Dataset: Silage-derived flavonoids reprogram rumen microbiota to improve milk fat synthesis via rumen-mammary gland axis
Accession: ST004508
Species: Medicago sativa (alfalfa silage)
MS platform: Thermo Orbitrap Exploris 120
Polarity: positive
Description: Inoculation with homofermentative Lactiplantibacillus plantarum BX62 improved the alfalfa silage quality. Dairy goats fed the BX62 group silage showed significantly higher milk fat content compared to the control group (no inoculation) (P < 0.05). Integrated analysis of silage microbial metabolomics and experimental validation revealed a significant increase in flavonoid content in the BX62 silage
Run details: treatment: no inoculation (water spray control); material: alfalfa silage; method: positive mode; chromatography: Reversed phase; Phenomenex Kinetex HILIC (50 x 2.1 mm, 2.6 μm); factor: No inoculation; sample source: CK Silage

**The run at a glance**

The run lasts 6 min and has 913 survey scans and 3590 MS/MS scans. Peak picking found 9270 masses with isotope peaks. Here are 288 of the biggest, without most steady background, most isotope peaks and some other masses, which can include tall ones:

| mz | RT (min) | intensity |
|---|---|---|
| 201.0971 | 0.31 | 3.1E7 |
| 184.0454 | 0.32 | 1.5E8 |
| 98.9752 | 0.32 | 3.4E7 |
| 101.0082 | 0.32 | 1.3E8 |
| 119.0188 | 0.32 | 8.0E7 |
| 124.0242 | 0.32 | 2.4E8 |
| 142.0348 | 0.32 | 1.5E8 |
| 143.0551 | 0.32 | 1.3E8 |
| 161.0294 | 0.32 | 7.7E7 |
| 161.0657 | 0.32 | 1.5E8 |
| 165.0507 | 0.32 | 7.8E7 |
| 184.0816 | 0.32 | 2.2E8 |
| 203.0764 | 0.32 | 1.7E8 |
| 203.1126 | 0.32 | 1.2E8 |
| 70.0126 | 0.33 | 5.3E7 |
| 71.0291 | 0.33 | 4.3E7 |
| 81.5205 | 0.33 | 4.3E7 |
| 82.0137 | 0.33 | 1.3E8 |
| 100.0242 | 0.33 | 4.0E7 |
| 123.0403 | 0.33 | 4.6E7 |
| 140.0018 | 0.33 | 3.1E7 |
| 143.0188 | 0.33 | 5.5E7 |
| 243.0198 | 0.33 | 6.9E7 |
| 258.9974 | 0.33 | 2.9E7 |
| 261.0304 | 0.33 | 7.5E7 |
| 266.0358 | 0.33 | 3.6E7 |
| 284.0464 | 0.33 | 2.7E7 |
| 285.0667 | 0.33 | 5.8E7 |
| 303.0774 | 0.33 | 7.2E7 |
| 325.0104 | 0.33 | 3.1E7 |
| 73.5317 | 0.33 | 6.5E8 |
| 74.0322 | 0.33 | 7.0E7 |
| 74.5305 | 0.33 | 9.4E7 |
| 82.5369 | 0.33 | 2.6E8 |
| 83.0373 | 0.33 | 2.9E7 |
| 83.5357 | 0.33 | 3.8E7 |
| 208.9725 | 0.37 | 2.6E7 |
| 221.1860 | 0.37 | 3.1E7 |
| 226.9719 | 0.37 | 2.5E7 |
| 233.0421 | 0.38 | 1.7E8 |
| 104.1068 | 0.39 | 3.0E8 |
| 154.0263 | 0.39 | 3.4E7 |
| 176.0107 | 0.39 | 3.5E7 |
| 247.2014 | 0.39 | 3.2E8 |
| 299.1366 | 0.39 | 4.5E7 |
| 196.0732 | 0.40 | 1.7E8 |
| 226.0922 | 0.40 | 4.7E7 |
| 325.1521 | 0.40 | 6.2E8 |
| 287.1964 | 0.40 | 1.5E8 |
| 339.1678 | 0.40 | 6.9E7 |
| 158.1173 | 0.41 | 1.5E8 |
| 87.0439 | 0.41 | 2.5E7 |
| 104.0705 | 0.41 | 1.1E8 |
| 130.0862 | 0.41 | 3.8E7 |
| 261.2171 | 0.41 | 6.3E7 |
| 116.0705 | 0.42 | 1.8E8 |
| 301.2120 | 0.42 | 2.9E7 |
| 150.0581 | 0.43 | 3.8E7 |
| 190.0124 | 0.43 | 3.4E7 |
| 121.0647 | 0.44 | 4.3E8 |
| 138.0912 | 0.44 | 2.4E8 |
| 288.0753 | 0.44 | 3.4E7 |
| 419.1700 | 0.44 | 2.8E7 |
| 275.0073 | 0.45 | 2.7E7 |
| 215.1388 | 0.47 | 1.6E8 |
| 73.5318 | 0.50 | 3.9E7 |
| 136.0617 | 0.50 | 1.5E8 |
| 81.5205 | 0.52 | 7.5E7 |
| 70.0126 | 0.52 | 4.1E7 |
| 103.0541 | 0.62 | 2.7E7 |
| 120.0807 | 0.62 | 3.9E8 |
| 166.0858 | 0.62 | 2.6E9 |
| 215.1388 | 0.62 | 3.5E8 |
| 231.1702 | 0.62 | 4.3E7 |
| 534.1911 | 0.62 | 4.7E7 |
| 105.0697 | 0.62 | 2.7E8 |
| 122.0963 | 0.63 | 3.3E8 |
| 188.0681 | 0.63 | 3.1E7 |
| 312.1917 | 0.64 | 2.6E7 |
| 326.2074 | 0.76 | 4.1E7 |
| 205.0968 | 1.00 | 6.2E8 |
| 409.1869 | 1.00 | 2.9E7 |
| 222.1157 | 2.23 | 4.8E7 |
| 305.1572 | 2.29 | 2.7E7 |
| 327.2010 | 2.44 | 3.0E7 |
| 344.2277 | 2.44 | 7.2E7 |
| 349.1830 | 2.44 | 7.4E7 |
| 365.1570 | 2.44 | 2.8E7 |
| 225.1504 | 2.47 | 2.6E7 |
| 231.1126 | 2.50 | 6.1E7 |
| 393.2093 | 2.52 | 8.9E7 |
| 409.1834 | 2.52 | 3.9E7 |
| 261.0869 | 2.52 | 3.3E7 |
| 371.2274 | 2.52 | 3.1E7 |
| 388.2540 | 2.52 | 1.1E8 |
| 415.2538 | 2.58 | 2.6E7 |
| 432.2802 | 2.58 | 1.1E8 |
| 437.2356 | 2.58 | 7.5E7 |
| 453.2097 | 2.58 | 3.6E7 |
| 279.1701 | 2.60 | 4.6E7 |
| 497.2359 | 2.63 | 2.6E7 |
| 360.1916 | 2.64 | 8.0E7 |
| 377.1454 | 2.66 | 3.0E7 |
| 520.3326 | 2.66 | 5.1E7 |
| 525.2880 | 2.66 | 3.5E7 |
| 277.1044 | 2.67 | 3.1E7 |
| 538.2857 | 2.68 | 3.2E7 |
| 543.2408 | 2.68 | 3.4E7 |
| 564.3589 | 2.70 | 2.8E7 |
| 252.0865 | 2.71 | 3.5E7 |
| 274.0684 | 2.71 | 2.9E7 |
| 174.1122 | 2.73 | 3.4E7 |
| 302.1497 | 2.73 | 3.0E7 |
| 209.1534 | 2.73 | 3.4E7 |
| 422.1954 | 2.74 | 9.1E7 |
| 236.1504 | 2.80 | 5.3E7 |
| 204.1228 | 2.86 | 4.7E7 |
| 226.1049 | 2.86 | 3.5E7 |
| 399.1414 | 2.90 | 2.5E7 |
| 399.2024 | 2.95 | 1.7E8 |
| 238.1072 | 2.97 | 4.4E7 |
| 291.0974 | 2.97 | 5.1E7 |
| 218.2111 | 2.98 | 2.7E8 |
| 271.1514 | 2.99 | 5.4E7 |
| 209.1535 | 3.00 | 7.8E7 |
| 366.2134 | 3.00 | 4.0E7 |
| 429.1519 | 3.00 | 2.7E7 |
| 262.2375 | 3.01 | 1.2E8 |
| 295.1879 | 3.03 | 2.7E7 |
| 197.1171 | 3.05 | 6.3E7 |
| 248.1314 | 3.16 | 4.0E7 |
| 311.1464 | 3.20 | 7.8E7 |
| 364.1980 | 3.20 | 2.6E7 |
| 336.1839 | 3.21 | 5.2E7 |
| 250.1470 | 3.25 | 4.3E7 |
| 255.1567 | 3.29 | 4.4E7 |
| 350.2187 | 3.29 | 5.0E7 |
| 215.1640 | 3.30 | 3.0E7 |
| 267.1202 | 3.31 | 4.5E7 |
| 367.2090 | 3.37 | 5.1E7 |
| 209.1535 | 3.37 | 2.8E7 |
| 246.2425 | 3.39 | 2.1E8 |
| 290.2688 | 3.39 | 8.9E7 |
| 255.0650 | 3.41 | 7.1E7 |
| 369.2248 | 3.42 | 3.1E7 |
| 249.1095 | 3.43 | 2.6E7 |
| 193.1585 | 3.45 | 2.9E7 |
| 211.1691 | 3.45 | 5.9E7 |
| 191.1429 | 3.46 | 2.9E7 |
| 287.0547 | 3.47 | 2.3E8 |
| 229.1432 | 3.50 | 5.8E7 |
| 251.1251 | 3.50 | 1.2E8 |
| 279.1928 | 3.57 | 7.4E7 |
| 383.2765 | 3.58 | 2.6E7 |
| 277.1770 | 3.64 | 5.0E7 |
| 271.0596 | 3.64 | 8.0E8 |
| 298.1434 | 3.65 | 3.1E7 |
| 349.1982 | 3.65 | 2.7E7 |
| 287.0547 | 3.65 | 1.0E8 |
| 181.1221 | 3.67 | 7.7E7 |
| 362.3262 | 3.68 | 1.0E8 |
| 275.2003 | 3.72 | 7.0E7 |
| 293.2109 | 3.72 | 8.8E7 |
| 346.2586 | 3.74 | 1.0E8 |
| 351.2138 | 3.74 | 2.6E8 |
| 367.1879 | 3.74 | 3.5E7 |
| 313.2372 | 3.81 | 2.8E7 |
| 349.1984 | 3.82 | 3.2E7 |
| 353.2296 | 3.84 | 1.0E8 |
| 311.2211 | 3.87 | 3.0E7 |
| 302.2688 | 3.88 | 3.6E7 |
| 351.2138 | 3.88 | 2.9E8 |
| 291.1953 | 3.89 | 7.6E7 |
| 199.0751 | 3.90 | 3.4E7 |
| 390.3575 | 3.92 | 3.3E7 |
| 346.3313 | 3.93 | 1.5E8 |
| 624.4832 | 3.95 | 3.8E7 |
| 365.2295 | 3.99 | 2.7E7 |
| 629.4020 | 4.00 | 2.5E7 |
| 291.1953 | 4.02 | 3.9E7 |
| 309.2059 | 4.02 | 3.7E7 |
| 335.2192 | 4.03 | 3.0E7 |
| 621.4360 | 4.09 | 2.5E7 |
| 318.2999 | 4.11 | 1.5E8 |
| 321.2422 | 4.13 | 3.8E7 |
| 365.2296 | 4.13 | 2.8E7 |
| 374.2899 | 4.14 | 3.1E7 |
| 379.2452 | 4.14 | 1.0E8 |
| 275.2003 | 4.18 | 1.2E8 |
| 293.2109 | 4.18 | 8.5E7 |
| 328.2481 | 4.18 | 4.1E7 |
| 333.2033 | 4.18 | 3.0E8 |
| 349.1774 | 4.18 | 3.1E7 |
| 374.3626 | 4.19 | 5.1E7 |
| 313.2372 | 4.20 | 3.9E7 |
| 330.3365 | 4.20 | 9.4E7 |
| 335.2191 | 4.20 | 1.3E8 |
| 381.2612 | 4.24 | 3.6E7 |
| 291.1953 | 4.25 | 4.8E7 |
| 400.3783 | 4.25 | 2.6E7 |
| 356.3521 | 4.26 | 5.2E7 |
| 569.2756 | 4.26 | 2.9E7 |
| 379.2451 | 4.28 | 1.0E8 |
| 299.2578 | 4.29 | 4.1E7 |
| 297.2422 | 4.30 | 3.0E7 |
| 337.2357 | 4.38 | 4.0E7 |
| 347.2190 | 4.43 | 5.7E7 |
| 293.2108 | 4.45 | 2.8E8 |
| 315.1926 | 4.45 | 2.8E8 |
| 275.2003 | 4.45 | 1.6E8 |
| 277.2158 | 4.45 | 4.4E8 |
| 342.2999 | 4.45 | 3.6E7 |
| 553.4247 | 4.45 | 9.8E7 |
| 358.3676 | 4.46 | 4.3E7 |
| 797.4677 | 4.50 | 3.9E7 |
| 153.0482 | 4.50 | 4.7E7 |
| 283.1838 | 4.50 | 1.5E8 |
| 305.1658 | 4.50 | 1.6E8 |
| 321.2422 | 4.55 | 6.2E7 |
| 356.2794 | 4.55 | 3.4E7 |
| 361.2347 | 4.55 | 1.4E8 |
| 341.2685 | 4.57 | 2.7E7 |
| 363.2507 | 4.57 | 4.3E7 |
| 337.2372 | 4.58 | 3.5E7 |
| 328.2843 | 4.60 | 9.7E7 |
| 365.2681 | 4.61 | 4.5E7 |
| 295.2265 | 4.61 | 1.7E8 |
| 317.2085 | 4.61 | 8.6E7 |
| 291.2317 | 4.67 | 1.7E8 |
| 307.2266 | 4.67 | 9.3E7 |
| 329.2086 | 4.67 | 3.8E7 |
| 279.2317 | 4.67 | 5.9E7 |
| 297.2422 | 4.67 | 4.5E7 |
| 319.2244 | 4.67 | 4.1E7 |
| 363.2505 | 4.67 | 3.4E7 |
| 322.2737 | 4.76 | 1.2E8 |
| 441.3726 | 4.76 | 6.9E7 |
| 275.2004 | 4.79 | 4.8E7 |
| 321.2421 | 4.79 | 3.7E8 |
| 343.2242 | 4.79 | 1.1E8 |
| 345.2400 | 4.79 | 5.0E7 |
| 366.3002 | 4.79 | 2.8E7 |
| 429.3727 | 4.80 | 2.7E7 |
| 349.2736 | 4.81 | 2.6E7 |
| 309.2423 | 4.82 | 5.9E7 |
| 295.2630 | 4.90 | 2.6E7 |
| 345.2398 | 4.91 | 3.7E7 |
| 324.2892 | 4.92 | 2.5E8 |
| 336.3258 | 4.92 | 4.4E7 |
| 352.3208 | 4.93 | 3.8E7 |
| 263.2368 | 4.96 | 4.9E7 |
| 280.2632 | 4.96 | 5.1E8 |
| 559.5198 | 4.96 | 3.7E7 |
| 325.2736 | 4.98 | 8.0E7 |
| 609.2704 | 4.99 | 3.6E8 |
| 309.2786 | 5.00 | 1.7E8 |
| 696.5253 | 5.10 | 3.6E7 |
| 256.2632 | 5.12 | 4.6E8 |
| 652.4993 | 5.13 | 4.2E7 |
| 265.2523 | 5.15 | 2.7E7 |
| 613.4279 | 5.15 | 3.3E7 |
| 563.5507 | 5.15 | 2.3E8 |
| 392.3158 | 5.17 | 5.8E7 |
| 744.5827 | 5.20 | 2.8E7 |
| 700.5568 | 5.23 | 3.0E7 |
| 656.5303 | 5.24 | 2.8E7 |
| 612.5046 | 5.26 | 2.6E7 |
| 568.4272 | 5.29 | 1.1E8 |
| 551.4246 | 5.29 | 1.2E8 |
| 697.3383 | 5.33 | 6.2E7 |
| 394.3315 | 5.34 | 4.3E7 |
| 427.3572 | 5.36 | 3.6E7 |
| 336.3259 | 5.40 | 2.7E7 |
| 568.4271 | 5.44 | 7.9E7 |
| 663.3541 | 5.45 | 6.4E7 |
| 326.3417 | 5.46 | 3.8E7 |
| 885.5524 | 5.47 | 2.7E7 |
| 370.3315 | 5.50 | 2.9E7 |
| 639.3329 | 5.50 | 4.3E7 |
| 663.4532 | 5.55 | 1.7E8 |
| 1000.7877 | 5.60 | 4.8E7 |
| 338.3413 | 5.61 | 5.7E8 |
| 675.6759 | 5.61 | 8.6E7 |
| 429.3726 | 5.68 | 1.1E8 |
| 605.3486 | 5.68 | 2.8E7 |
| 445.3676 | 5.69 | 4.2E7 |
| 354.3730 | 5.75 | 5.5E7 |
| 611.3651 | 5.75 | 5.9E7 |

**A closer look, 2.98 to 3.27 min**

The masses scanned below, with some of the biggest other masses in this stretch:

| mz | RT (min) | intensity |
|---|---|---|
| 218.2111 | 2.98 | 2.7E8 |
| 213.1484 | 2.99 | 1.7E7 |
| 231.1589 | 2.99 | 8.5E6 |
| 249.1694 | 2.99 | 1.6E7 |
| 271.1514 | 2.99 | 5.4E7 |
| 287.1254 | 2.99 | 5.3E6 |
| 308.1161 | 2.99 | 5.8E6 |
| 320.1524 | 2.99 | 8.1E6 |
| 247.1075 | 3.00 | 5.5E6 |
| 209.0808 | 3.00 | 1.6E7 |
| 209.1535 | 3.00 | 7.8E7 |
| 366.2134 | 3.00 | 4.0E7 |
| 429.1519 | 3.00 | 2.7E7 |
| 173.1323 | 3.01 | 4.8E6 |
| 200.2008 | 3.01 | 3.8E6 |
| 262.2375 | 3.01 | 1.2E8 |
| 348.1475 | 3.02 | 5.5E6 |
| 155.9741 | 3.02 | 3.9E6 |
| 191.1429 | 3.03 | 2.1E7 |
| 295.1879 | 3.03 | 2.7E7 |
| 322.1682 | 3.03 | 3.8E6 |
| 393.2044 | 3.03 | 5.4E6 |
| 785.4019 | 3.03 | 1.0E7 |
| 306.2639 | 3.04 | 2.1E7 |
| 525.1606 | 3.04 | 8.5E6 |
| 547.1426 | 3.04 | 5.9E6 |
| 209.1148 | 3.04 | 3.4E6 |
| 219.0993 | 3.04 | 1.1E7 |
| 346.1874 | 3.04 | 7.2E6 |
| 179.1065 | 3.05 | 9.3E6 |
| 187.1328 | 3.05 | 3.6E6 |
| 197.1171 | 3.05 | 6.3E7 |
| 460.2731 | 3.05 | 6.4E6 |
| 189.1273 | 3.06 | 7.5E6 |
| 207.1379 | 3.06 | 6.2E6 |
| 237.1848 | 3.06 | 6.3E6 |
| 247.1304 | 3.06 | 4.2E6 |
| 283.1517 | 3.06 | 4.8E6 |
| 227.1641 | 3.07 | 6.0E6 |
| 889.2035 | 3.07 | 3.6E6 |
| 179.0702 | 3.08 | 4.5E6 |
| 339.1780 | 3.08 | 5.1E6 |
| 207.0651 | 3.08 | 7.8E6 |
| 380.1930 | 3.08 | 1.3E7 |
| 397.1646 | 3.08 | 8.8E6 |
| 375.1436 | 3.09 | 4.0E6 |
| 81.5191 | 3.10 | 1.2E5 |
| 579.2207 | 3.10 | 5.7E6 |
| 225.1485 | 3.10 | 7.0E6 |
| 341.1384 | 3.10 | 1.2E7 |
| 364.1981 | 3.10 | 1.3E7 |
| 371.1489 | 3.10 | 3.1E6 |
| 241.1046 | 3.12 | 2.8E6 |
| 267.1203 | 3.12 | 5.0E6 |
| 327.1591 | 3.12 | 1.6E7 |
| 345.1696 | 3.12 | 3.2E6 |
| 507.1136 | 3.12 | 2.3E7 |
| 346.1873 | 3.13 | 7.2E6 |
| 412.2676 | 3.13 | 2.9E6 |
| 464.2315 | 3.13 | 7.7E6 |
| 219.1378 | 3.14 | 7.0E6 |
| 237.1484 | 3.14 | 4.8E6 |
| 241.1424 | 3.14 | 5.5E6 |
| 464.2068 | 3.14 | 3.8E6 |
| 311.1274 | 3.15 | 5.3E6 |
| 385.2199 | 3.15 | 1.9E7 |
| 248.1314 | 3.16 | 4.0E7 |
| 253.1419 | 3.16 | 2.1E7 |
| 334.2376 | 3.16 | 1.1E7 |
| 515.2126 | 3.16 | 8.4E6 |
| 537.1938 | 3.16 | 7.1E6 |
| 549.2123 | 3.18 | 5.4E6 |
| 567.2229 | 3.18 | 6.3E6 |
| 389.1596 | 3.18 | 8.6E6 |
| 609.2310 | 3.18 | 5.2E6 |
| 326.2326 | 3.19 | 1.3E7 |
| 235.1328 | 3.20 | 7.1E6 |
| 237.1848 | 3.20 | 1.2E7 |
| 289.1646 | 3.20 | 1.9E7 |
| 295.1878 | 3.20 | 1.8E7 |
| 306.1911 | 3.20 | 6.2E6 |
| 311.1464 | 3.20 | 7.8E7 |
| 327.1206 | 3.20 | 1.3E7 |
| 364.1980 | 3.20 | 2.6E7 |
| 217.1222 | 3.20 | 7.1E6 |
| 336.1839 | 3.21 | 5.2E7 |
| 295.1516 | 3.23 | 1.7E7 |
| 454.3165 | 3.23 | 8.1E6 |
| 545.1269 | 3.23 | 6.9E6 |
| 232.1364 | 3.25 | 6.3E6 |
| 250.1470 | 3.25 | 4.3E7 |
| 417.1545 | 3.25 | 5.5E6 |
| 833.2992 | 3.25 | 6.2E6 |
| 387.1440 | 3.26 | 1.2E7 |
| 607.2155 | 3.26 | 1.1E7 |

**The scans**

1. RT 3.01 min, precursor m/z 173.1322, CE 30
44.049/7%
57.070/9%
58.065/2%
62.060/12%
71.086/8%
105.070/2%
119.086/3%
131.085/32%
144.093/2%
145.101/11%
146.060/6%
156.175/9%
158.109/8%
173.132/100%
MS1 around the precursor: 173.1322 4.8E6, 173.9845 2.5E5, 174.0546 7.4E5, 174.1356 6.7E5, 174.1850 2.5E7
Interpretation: Composition C13H17+; not identified further.
Fragment ions: 57.070 = C4H9+; 71.086 = C5H11+; 105.070 = C8H9+ (C5H8 lost); 119.086 = C9H11+ (C4H6 lost); 131.085 = C10H11+ (C3H6 lost); 145.101 = C11H13+ (C2H4 lost); 158.109 = C12H14+•; 173.132 = C13H17+ precursor

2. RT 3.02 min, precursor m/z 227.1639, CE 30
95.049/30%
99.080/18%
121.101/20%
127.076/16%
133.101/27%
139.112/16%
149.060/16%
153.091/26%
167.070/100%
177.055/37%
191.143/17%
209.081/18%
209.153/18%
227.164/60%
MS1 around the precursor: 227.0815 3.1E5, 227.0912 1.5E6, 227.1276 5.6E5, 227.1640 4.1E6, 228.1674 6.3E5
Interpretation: Ion C13H23O3+, likely [M+H]+ of C13H22O3; structure open.
Fragment ions: 95.049 = C6H7O+; 99.080 = C6H11O+; 121.101 = C9H13+; 127.076 = C7H11O2+; 133.101 = C10H13+; 139.112 = C9H15O+ (C4H8O2 lost); 153.091 = C9H13O2+ (C4H10O lost); 191.143 = C13H19O+ (2 H2O lost); 209.153 = C13H21O2+ (H2O lost); 227.164 = C13H23O3+ precursor

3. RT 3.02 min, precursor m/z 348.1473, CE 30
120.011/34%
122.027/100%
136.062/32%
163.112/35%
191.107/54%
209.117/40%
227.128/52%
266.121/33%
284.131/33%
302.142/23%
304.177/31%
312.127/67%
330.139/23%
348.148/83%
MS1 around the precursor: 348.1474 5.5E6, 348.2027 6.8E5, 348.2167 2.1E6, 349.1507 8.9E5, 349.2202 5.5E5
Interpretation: Ion C15H26NO6S+, likely [M+H]+ of C15H25NO6S; structure open.
Fragment ions: 120.011 = C3H6NO2S+; 122.027 = C3H8NO2S+; 163.112 = C11H15O+; 191.107 = C12H15O2+; 209.117 = C12H17O3+; 227.128 = C12H19O4+; 266.121 = C14H20NO2S+; 284.131 = C14H22NO3S+ (CH2O2 + H2O lost); 302.142 = C14H24NO4S+ (CH2O2 lost); 312.127 = C15H22NO4S+ (2 H2O lost); 348.148 = C15H26NO6S+ precursor
Chance of each structure for C15H25NO6S [M+H]+: 0.06 NC(CSC(C=CCCCCCCC(=O)O)CC(=O)O)C(=O)O (in silico); 0.04 NC(CSC1CC(=O)OC1CCCCCCCC(=O)O)C(=O)O (in silico); 0.90 none of these

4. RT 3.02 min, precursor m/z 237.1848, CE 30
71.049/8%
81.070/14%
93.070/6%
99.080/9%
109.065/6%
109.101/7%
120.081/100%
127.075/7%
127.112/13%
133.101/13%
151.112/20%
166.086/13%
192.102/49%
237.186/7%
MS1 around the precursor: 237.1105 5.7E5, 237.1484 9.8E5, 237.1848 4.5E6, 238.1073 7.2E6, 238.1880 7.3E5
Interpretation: Small ions: 151.112 C10H15O+, 133.101 C10H13+, 127.112 C8H15O+, 127.075 C7H11O2+, 109.101 C8H13+, 109.065 C7H9O+, 99.080 C6H11O+, 93.070 C7H9+, 81.070 C6H9+, 71.049 C4H7O+. No formula scored well. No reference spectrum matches.

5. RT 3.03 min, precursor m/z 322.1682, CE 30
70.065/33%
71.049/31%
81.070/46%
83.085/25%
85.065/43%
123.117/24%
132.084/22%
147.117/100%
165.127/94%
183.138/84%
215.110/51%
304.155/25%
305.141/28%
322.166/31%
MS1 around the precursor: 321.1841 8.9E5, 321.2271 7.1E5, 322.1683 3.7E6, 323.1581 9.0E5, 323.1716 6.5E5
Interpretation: Ion C14H28NO5S+, likely [M+H]+ of C14H27NO5S; structure open.
Fragment ions: 70.065 = C4H8N+; 71.049 = C4H7O+; 81.070 = C6H9+; 83.085 = C6H11+; 85.065 = C5H9O+; 123.117 = C9H15+; 132.084 = C6H14NS+; 147.117 = C11H15+; 165.127 = C11H17O+; 183.138 = C11H19O2+; 215.110 = C11H19O2S+; 305.141 = C14H25O5S+ (NH3 lost); 322.166 = C14H28NO5S+ precursor

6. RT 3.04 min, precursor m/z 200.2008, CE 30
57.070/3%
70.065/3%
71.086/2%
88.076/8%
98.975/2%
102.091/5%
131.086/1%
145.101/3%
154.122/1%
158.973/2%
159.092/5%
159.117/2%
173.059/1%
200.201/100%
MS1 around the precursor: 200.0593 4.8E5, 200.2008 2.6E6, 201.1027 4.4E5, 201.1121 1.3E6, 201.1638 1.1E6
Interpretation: Composition C12H26NO+; not identified further.
Fragment ions: 57.070 = C4H9+; 70.065 = C4H8N+; 71.086 = C5H11+; 88.076 = C4H10NO+; 102.091 = C5H12NO+ (C7H14 lost); 200.201 = C12H26NO+ precursor
Chance of each structure for C12H25NO [M+H]+: 0.14 4-octylmorpholine, CCCCCCCCN1CCOCC1; 0.10 Dodecanamide, CCCCCCCCCCCC(N)=O; 0.03 4-(5-methylheptyl)morpholine, CCC(C)CCCCN1CCOCC1; 0.73 none of these

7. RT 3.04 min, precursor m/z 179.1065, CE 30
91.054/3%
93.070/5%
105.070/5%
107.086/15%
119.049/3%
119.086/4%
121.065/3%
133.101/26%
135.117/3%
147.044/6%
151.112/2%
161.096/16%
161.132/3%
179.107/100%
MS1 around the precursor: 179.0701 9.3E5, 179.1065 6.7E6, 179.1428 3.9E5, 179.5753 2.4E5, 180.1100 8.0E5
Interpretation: Composition C11H15O2+; not identified further. Possibly formed in the source.
Fragment ions: 91.054 = C7H7+ (C4H8O2 lost); 93.070 = C7H9+ (C4H6O2 lost); 105.070 = C8H9+ (C3H6O2 lost); 107.086 = C8H11+ (C3H4O2 lost); 119.049 = C8H7O+ (C3H8O lost); 119.086 = C9H11+ (C2H4O2 lost); 121.065 = C8H9O+ (C3H6O lost); 133.101 = C10H13+ (CH2O2 lost); 135.117 = C10H15+ (CO2 lost); 151.112 = C10H15O+ (CO lost); 161.096 = C11H13O+ (H2O lost); 179.107 = C11H15O2+ precursor

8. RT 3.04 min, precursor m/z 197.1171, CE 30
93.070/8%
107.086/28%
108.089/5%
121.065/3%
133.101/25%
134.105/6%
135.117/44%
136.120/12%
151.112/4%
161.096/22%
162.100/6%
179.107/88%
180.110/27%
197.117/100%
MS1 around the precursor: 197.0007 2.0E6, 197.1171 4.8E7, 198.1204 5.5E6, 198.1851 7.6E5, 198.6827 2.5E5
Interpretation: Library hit: Loliolide; C11H16O3; [M+H]+; CC1(C)CC(O)CC2(C)OC(=O)C=C12.
Fragment ions: 93.070 = C7H9+; 107.086 = C8H11+ (C3H6O3 lost); 121.065 = C8H9O+ (C3H8O2 lost); 133.101 = C10H13+ (CH2O2 + H2O lost); 135.117 = C10H15+ (CH2O3 lost); 151.112 = C10H15O+ (CH2O2 lost); 161.096 = C11H13O+ (2 H2O lost); 179.107 = C11H15O2+ (H2O lost); 197.117 = C11H17O3+ precursor

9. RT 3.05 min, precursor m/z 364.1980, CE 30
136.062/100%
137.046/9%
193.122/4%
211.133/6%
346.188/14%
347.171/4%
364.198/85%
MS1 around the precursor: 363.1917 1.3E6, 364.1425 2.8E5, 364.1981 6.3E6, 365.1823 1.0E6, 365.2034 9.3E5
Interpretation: Best ion formula, uncertain: C17H26N5O4+.
Fragment ions: 136.062 = C5H6N5+; 137.046 = C5H5N4O+; 211.133 = C12H19O3+; 346.188 = C17H24N5O3+ (H2O lost); 364.198 = C17H26N5O4+ precursor

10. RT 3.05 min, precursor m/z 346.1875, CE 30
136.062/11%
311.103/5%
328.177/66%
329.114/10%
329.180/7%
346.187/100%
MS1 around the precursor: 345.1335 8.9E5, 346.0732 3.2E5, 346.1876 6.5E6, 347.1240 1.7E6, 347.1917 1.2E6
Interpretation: Losses from the precursor: H2O to 328.177. Small ions: 136.062 C5H6N5+. Ranked ion formulas (unconfirmed): C17H24N5O3+ 0.38. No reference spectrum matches.

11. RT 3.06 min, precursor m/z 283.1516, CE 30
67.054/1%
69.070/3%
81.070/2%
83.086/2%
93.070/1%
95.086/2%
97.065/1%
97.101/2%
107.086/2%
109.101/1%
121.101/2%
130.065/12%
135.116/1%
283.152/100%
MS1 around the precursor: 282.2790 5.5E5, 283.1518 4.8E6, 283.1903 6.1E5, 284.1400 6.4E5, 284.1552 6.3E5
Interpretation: Small ions: 130.065 C9H8N+, 121.101 C9H13+, 109.101 C8H13+, 107.086 C8H11+, 97.101 C7H13+, 97.065 C6H9O+, 95.086 C7H11+, 93.070 C7H9+, 83.086 C6H11+, 81.070 C6H9+, 69.070 C5H9+, 67.054 C5H7+. No formula scored well. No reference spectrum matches.

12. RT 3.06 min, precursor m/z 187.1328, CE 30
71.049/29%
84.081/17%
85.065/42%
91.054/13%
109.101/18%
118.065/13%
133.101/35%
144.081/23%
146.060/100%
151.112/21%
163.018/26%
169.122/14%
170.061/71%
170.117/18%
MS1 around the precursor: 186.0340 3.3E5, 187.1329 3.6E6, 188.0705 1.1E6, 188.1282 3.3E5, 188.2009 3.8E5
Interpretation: Losses from the precursor: H2O to 169.122, 2 H2O to 151.112, 3 H2O to 133.101. Small ions: 169.122 C10H17O2+, 109.101 C8H13+, 85.065 C5H9O+, 71.049 C4H7O+. No formula scored well. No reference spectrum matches.

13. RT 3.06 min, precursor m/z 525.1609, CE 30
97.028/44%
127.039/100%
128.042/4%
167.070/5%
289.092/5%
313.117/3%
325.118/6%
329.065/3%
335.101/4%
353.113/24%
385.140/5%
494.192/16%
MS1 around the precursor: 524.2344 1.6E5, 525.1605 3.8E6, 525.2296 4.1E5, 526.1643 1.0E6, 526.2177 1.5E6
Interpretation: Ion C24H29O13+, likely [M+H]+ of C24H28O13; structure open.
Fragment ions: 97.028 = C5H5O2+; 127.039 = C6H7O3+; 167.070 = C9H11O3+; 289.092 = C12H17O8+
Chance of each structure for C24H28O13 [M+H]+: 0.10 Cc1occc(=O)c1OC1OC(COC2OCC(O)(COC(=O)c3ccccc3)C2O)C(O)C(O)C1O (in silico); 0.04 Cc1occc(=O)c1OC1OC(CO)C(O)C(O)C1OC1OCC(O)(COC(=O)c2ccccc2)C1O (in silico); 0.86 none of these

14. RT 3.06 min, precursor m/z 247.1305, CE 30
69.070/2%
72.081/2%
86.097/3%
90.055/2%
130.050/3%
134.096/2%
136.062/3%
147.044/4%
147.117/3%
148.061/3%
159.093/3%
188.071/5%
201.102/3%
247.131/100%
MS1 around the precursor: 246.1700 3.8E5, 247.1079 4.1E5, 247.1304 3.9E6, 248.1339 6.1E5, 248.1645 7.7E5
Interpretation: Small ions: 148.061 C5H10NO4+, 147.117 C11H15+, 136.062 C5H6N5+, 130.050 C5H8NO3+, 90.055 C3H8NO2+, 86.097 C5H12N+, 72.081 C4H10N+, 69.070 C5H9+. No formula scored well. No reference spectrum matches.

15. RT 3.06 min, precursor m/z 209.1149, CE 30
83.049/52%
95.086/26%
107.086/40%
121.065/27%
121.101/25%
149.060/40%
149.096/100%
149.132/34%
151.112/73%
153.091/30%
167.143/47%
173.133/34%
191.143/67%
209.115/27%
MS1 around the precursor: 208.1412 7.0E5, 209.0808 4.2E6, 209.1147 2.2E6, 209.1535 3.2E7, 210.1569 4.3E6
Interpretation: Ion C10H18NaO3+, likely [M+Na]+ of C10H18O3; structure open. The spectrum may be mixed.
Fragment ions: 83.049 = C5H7O+; 95.086 = C7H11+; 107.086 = C8H11+; 121.065 = C8H9O+; 121.101 = C9H13+; 149.096 = C10H13O+; 151.112 = C10H15O+; 153.091 = C9H13O2+; 209.115 = C10H18NaO3+ precursor

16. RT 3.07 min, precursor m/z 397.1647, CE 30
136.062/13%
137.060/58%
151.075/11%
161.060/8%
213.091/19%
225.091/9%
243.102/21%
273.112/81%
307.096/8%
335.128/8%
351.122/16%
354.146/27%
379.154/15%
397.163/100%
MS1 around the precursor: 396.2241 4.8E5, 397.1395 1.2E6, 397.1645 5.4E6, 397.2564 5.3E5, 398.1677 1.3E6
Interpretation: Composition C23H25O6+; not identified further.
Fragment ions: 137.060 = C8H9O2+; 151.075 = C9H11O2+; 161.060 = C10H9O2+; 213.091 = C14H13O2+; 225.091 = C15H13O2+; 243.102 = C15H15O3+; 273.112 = C16H17O4+; 307.096 = C19H15O4+ (C4H10O2 lost); 335.128 = C21H19O4+ (C2H6O2 lost); 351.122 = C21H19O5+ (C2H6O lost); 354.146 = C21H22O5+•; 379.154 = C23H23O5+ (H2O lost); 397.163 = C23H25O6+ precursor

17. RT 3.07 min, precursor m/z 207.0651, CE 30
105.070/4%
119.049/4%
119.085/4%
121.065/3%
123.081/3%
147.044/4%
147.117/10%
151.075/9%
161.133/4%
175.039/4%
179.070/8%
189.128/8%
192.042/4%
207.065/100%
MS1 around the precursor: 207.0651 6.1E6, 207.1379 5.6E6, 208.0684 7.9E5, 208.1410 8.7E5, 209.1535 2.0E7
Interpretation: Losses from the precursor: CO to 179.070, CH4O to 175.039, C2H4O2 to 147.044. Small ions: 151.075 C9H11O2+, 121.065 C8H9O+, 119.085 C9H11+, 105.070 C8H9+. No formula scored well. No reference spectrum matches. The spectrum may be mixed.

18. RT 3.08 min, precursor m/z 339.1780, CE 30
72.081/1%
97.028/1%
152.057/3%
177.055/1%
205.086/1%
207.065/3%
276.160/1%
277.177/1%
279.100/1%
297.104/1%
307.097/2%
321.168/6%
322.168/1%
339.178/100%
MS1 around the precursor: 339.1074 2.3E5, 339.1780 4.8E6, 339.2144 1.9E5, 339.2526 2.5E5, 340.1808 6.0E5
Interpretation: Losses from the precursor: H2O to 321.168. Small ions: 97.028 C5H5O2+, 72.081 C4H10N+. No formula scored well. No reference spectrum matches.

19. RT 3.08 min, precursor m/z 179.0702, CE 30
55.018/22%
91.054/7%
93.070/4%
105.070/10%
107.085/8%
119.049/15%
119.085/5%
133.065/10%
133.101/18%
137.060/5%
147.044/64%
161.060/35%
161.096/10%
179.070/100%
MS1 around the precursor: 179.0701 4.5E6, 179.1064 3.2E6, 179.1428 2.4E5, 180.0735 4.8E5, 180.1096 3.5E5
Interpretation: [M+H]+ of C10H10O3. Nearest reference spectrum Coniferyl aldehyde, COc1cc(C=CC=O)ccc1O; the fit is partial, so an isomer is as likely. Class: Benzenoids > Phenols.
Fragment ions: 55.018 = C3H3O+; 91.054 = C7H7+ (C3H4O3 lost); 93.070 = C7H9+ (C3H2O3 lost); 105.070 = C8H9+ (C2H2O3 lost); 119.049 = C8H7O+ (C2H4O2 lost); 133.065 = C9H9O+ (CH2O2 lost); 137.060 = C8H9O2+ (C2H2O lost); 147.044 = C9H7O2+ (CH4O lost); 161.060 = C10H9O2+ (H2O lost); 179.070 = C10H11O3+ precursor

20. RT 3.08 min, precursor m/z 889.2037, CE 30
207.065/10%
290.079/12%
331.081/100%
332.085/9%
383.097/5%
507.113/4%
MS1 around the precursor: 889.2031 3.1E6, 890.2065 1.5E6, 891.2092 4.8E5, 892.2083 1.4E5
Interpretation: Tentatively Tricin 7-[sinapoyl-(->2)-glucuronyl-(1->2)-glucuronide], COc1cc(C=CC(=O)OC2C(OC3C(Oc4cc(O)c5c(=O)cc(-c6cc(OC)c(O)c(OC)c6)oc5c4)OC(C(=O)O)C(O)C3O)OC(C(=O)O)C(O)C2O)cc(OC)c1O or a related isomer (C40H40O23, [M+H]+). Class: Flavonoids.
Fragment ions: 207.065 = C11H11O4+; 290.079 = C15H14O6+•; 331.081 = C17H15O7+; 383.097 = C17H19O10+

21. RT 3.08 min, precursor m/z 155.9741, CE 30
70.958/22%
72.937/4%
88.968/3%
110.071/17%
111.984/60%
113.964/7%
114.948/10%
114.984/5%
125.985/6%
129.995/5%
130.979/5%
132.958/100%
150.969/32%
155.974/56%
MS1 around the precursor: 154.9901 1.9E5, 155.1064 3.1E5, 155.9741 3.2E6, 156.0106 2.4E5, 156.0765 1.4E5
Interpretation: Reads as inorganic or metal-containing ion.

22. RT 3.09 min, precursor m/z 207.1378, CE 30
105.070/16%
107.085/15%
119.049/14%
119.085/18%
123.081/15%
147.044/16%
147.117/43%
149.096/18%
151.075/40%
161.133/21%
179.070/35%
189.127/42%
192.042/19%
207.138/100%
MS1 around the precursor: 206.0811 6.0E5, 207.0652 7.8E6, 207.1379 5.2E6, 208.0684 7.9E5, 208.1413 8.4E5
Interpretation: Losses from the precursor: H2O to 189.127, CH2O2 to 161.133, C4H8 to 151.075, C2H4O2 to 147.117. Ranked ion formulas (unconfirmed): C13H19O2+ 0.94. Assuming C13H19O2+: assigned ions: 189.127 C13H17O+, 161.133 C12H17+, 151.075 C9H11O2+, 149.096 C10H13O+, 147.117 C11H15+, 123.081 C8H11O+, 119.085 C9H11+, 119.049 C8H7O+, 107.085 C8H11+, 105.070 C8H9+. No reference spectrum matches. The spectrum may be mixed.

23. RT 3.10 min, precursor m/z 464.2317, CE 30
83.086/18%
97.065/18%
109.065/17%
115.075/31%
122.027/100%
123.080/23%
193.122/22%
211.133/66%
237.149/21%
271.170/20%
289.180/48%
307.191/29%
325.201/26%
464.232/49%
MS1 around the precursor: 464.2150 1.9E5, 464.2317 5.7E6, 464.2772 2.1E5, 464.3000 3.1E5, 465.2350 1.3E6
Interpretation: Ion C21H38NO8S+, likely [M+H]+ of C21H37NO8S; structure open.
Fragment ions: 83.086 = C6H11+; 97.065 = C6H9O+; 109.065 = C7H9O+; 115.075 = C6H11O2+; 122.027 = C3H8NO2S+; 123.080 = C8H11O+; 193.122 = C12H17O2+; 211.133 = C12H19O3+; 237.149 = C14H21O3+; 271.170 = C18H23O2+; 289.180 = C18H25O3+; 307.191 = C18H27O4+; 325.201 = C18H29O5+; 464.232 = C21H38NO8S+ precursor

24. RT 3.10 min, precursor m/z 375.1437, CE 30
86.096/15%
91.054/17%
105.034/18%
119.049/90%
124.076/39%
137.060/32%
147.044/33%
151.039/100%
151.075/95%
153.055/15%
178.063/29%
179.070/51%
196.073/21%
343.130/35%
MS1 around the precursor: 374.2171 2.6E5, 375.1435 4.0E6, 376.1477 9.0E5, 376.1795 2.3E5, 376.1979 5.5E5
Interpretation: Small ions: 153.055 C8H9O3+, 137.060 C8H9O2+, 124.076 C7H10NO+, 91.054 C7H7+, 86.096 C5H12N+. No formula scored well. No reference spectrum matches.

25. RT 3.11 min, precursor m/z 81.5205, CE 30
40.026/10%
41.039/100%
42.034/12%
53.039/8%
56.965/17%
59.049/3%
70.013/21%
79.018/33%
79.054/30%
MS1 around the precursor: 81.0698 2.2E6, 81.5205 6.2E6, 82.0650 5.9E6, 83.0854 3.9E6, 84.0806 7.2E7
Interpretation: No formula scored well. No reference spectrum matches. The spectrum may be mixed.

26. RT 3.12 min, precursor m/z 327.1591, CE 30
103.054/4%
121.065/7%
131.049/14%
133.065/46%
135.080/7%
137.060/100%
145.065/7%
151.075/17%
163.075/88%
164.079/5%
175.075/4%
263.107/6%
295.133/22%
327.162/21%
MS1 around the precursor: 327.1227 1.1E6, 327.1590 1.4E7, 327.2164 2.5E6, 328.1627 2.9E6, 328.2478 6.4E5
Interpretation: Composition C20H23O4+; not identified further. Possibly formed in the source.
Fragment ions: 121.065 = C8H9O+; 131.049 = C9H7O+; 133.065 = C9H9O+; 135.080 = C9H11O+; 137.060 = C8H9O2+; 145.065 = C10H9O+; 151.075 = C9H11O2+; 163.075 = C10H11O2+; 175.075 = C11H11O2+; 263.107 = C18H15O2+; 295.133 = C19H19O3+ (CH4O lost); 327.162 = C20H23O4+ precursor

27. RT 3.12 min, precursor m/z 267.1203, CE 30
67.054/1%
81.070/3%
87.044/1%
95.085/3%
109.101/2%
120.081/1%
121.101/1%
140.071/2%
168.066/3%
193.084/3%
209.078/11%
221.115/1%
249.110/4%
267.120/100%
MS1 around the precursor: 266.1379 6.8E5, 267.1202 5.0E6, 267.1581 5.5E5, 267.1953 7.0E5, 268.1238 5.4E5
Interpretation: Losses from the precursor: H2O to 249.110, CH2O2 to 221.115. Small ions: 121.101 C9H13+, 120.081 C8H10N+, 109.101 C8H13+, 95.085 C7H11+, 87.044 C4H7O2+, 81.070 C6H9+, 67.054 C5H7+. Ranked ion formulas (unconfirmed): C12H20NaO5+ 0.17. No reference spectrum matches.

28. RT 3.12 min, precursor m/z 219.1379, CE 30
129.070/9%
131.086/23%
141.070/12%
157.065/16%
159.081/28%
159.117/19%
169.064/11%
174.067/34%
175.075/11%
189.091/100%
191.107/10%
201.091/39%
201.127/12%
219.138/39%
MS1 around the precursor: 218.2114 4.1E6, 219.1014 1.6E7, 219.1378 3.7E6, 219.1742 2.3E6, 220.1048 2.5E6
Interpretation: Composition C14H19O2+; not identified further.
Fragment ions: 129.070 = C10H9+ (C4H10O2 lost); 131.086 = C10H11+ (C4H8O2 lost); 141.070 = C11H9+; 157.065 = C11H9O+; 159.081 = C11H11O+ (C3H8O lost); 159.117 = C12H15+ (C2H4O2 lost); 175.075 = C11H11O2+ (C3H8 lost); 189.091 = C12H13O2+ (C2H6 lost); 191.107 = C12H15O2+ (C2H4 lost); 201.127 = C14H17O+ (H2O lost); 219.138 = C14H19O2+ precursor

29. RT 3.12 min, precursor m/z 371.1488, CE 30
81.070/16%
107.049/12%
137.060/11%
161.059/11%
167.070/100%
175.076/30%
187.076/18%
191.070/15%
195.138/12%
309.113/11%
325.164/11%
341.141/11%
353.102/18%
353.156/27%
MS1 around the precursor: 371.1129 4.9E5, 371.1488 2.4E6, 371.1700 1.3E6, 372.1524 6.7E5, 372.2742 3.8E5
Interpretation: Best ion formula, uncertain: C21H23O6+. The spectrum may be mixed.
Fragment ions: 81.070 = C6H9+; 107.049 = C7H7O+; 137.060 = C8H9O2+; 161.059 = C10H9O2+; 167.070 = C9H11O3+; 175.076 = C11H11O2+; 187.076 = C12H11O2+; 191.070 = C11H11O3+

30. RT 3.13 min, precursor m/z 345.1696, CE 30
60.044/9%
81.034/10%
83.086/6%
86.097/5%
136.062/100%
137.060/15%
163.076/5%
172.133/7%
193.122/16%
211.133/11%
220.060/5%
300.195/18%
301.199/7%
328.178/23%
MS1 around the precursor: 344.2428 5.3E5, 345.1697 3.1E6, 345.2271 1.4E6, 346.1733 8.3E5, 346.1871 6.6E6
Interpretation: Composition C20H25O5+; not identified further. A better scan would help confirm this. Some main peaks are unassigned, so the spectrum may be mixed.

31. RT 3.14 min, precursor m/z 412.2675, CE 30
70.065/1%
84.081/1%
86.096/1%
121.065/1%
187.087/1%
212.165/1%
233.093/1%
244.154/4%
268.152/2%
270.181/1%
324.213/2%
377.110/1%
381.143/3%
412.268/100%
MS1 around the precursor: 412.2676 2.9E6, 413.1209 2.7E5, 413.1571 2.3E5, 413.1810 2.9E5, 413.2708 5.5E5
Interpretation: Small ions: 121.065 C8H9O+, 86.096 C5H12N+, 84.081 C5H10N+, 70.065 C4H8N+. No formula scored well. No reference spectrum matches.

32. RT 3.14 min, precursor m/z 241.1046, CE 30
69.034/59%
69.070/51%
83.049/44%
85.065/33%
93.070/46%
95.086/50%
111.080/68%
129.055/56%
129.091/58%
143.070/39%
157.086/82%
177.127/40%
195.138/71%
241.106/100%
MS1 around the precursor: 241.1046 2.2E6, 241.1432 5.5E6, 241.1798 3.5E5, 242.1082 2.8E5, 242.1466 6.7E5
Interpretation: Small ions: 157.086 C8H13O3+, 143.070 C7H11O3+, 129.091 C7H13O2+, 129.055 C6H9O3+, 111.080 C7H11O+, 95.086 C7H11+, 85.065 C5H9O+, 83.049 C5H7O+, 69.070 C5H9+, 69.034 C4H5O+. No formula scored well. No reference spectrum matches. The spectrum may be mixed.

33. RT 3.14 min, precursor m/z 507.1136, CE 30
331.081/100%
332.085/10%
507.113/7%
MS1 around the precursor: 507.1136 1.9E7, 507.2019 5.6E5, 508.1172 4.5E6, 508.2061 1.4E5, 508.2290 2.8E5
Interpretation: Ion C23H23O13+, likely [M+H]+ of C23H22O13; structure open. Class: Flavonoids.
Fragment ions: 331.081 = C17H15O7+; 507.113 = C23H23O13+ precursor
Chance of each structure for C23H22O13 [M+H]+: 0.13 7-GlcA tricin, COc1cc(-c2cc(=O)c3c(O)cc(OC4OC(C(=O)O)C(O)C(O)C4O)cc3o2)cc(OC)c1O; 0.87 none of these

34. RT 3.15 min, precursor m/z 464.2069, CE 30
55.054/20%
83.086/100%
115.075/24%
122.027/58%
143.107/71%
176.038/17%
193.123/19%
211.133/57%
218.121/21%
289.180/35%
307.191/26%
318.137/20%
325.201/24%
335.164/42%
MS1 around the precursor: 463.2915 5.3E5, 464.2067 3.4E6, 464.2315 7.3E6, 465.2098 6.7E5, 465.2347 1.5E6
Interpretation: Losses from the precursor: C5H7NO3 to 335.164. Small ions: 143.107 C8H15O2+, 115.075 C6H11O2+, 83.086 C6H11+, 55.054 C4H7+. Ranked ion formulas (unconfirmed): C19H34N3O8S+ 0.36. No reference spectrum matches. The spectrum may be mixed.

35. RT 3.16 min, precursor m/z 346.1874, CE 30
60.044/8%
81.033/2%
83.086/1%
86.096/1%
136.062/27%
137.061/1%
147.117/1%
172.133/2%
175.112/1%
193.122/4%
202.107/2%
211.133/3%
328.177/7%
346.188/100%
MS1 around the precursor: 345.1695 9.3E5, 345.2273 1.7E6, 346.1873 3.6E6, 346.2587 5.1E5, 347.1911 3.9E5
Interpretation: Losses from the precursor: H2O to 328.177. Ranked ion formulas (unconfirmed): C17H24N5O3+ 0.72. If right, neutral C17H23N5O3, [M+H]+. Assuming C17H24N5O3+: assigned ions: 328.177 C17H22N5O2+, 211.133 C12H19O3+, 193.122 C12H17O2+, 175.112 C12H15O+, 172.133 C9H18NO2+, 137.061 C8H9O2+, 136.062 C5H6N5+, 86.096 C5H12N+, 83.086 C6H11+, 81.033 C5H5O+, 60.044 C2H6NO+. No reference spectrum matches.

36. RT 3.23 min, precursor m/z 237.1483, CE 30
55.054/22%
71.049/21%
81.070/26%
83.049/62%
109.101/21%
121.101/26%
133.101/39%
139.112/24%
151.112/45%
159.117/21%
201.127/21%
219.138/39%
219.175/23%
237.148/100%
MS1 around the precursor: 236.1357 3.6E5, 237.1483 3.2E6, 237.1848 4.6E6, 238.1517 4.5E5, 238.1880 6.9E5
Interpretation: Appears at about the same time as scan 23, whose fragments include this mass, so it may be a piece broken off in the ion source. Without that clue: Composition C14H21O3+; not identified further.
Fragment ions: 55.054 = C4H7+; 71.049 = C4H7O+; 81.070 = C6H9+; 83.049 = C5H7O+; 109.101 = C8H13+; 121.101 = C9H13+; 133.101 = C10H13+; 139.112 = C9H15O+ (C5H6O2 lost); 151.112 = C10H15O+ (C4H6O2 lost); 159.117 = C12H15+ (C2H6O3 lost); 201.127 = C14H17O+ (2 H2O lost); 219.138 = C14H19O2+ (H2O lost); 237.148 = C14H21O3+ precursor

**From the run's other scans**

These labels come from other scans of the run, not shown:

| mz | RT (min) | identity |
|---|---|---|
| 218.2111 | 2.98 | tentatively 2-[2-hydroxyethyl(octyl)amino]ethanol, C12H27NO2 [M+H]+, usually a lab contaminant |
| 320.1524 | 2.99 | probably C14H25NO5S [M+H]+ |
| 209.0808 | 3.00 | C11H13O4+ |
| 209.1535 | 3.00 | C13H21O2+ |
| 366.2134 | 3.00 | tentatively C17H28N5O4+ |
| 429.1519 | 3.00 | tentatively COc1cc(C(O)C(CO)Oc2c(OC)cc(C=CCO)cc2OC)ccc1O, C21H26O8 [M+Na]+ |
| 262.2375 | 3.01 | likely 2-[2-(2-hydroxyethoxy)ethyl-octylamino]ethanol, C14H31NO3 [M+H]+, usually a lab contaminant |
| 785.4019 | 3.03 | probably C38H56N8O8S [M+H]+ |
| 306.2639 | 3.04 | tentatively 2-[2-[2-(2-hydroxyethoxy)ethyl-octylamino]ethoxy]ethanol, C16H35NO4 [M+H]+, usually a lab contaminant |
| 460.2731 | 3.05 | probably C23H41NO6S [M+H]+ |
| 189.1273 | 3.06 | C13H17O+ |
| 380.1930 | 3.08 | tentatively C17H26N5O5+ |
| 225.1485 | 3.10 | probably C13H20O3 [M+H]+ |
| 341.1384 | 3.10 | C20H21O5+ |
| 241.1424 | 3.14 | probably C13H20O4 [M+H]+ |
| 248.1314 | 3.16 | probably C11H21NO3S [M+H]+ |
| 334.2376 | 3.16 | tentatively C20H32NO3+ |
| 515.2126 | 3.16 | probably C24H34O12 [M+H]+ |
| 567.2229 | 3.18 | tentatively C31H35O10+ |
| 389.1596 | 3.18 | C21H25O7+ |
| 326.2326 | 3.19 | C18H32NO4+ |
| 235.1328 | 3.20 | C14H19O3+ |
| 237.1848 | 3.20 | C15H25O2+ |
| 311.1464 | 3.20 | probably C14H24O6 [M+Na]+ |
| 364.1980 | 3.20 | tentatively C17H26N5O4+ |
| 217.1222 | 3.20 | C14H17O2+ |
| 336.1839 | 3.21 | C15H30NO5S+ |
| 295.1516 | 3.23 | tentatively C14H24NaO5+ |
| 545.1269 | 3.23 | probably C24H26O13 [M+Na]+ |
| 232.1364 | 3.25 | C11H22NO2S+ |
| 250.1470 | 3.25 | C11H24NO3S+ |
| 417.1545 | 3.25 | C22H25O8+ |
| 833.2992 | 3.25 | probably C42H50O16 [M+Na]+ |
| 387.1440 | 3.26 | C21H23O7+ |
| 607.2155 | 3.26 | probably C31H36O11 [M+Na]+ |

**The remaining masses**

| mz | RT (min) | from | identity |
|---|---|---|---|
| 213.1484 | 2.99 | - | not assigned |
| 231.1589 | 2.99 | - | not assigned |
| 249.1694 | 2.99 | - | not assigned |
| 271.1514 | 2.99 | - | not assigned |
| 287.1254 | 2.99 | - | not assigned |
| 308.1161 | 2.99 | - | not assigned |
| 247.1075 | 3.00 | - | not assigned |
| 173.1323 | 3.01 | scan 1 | C13H17+ |
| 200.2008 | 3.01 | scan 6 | C12H26NO+ |
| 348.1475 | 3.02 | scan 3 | probably C15H25NO6S [M+H]+ |
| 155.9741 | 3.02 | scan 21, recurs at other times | probably an inorganic or metal-containing ion (perhaps background, or a peak's tail) |
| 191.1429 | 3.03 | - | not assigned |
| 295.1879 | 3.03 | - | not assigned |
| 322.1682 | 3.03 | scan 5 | probably C14H27NO5S [M+H]+ |
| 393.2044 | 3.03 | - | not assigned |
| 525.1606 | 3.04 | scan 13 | probably C24H28O13 [M+H]+ |
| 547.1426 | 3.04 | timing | probably [M+Na]+ of the molecule that gives 525.1606 (C24H28O13) |
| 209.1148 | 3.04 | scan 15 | probably C10H18O3 [M+Na]+ (the spectrum may be mixed) |
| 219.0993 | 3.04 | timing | probably [M+Na]+ of the molecule that gives 197.1171 (putatively Loliolide) |
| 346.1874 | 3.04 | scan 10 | not assigned |
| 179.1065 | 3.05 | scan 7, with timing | probably [M+H-H2O]+ of the molecule that gives 197.1171 (putatively Loliolide) |
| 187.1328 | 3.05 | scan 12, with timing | probably [M+H]+ of the molecule that gives 209.1148 (C10H18O3) |
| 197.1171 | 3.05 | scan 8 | putatively Loliolide, C11H16O3 [M+H]+ |
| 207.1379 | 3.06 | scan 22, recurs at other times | not assigned (perhaps background, or a peak's tail) |
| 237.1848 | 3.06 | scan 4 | not assigned |
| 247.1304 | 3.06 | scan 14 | not assigned |
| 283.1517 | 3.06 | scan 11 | not assigned |
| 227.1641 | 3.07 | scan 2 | probably C13H22O3 [M+H]+ |
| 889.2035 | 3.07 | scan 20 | tentatively Tricin 7-[sinapoyl-(->2)-glucuronyl-(1->2)-glucuronide] or an isomer, C40H40O23 [M+H]+ |
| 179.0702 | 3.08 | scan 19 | tentatively Coniferyl aldehyde or an isomer, C10H10O3 [M+H]+ |
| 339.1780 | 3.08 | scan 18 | not assigned |
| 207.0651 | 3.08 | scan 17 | not assigned |
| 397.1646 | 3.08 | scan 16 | C23H25O6+ |
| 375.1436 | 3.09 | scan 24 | not assigned |
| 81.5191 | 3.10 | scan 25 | not assigned |
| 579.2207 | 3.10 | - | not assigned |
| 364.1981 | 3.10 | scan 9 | tentatively C17H26N5O4+ |
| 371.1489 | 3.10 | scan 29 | tentatively C21H23O6+ (the spectrum may be mixed) |
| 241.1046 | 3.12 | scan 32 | not assigned |
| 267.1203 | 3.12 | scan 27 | not assigned |
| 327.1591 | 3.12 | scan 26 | C20H23O4+ |
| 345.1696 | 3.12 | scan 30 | probably C20H25O5+ (the spectrum may be mixed) |
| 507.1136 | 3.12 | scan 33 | probably C23H22O13 [M+H]+ |
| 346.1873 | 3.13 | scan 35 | not assigned |
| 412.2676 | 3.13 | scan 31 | not assigned |
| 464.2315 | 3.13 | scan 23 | probably C21H37NO8S [M+H]+ |
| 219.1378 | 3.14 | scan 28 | C14H19O2+ |
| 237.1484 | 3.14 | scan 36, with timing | C14H21O3+, probably an in-source fragment of the molecule that gives 464.2315 (C21H37NO8S) |
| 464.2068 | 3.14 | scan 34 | not assigned |
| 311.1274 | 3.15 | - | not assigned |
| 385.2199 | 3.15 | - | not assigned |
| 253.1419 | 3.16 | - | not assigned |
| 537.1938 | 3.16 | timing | probably [M+Na]+ of the molecule that gives 515.2126 (C24H34O12) |
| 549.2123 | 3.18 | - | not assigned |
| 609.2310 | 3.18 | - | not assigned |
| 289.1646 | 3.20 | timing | probably [M+H]+ of the molecule that gives 311.1464 (C14H24O6) |
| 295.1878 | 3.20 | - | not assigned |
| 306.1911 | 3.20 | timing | probably [M+NH4]+ of the molecule that gives 311.1464 (C14H24O6) |
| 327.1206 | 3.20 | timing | probably [M+K]+ of the molecule that gives 311.1464 (C14H24O6) |
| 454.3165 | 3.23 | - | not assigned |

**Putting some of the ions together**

- At 3.04 min, 2 masses probably come from one molecule, C24H28O13: 525.1606 [M+H]+ and 547.1426 [M+Na]+.
- At 3.04 min, 2 masses probably come from one molecule, C10H18O3: 209.1148 [M+Na]+ and 187.1328 [M+H]+.
- At 3.05 min, 3 masses probably come from one molecule, putatively Loliolide (C11H16O3): 197.1171 [M+H]+, 219.0993 [M+Na]+ and 179.1065 [M+H-H2O]+.
- At 3.13 min, 2 masses probably come from one molecule, C21H37NO8S: 464.2315 [M+H]+ and 237.1484 fragment.
- At 3.16 min, 2 masses probably come from one molecule, C24H34O12: 515.2126 [M+H]+ and 537.1938 [M+Na]+.
- At 3.20 min, 4 masses probably come from one molecule, C14H24O6: 311.1464 [M+Na]+, 289.1646 [M+H]+, 306.1911 [M+NH4]+ and 327.1206 [M+K]+.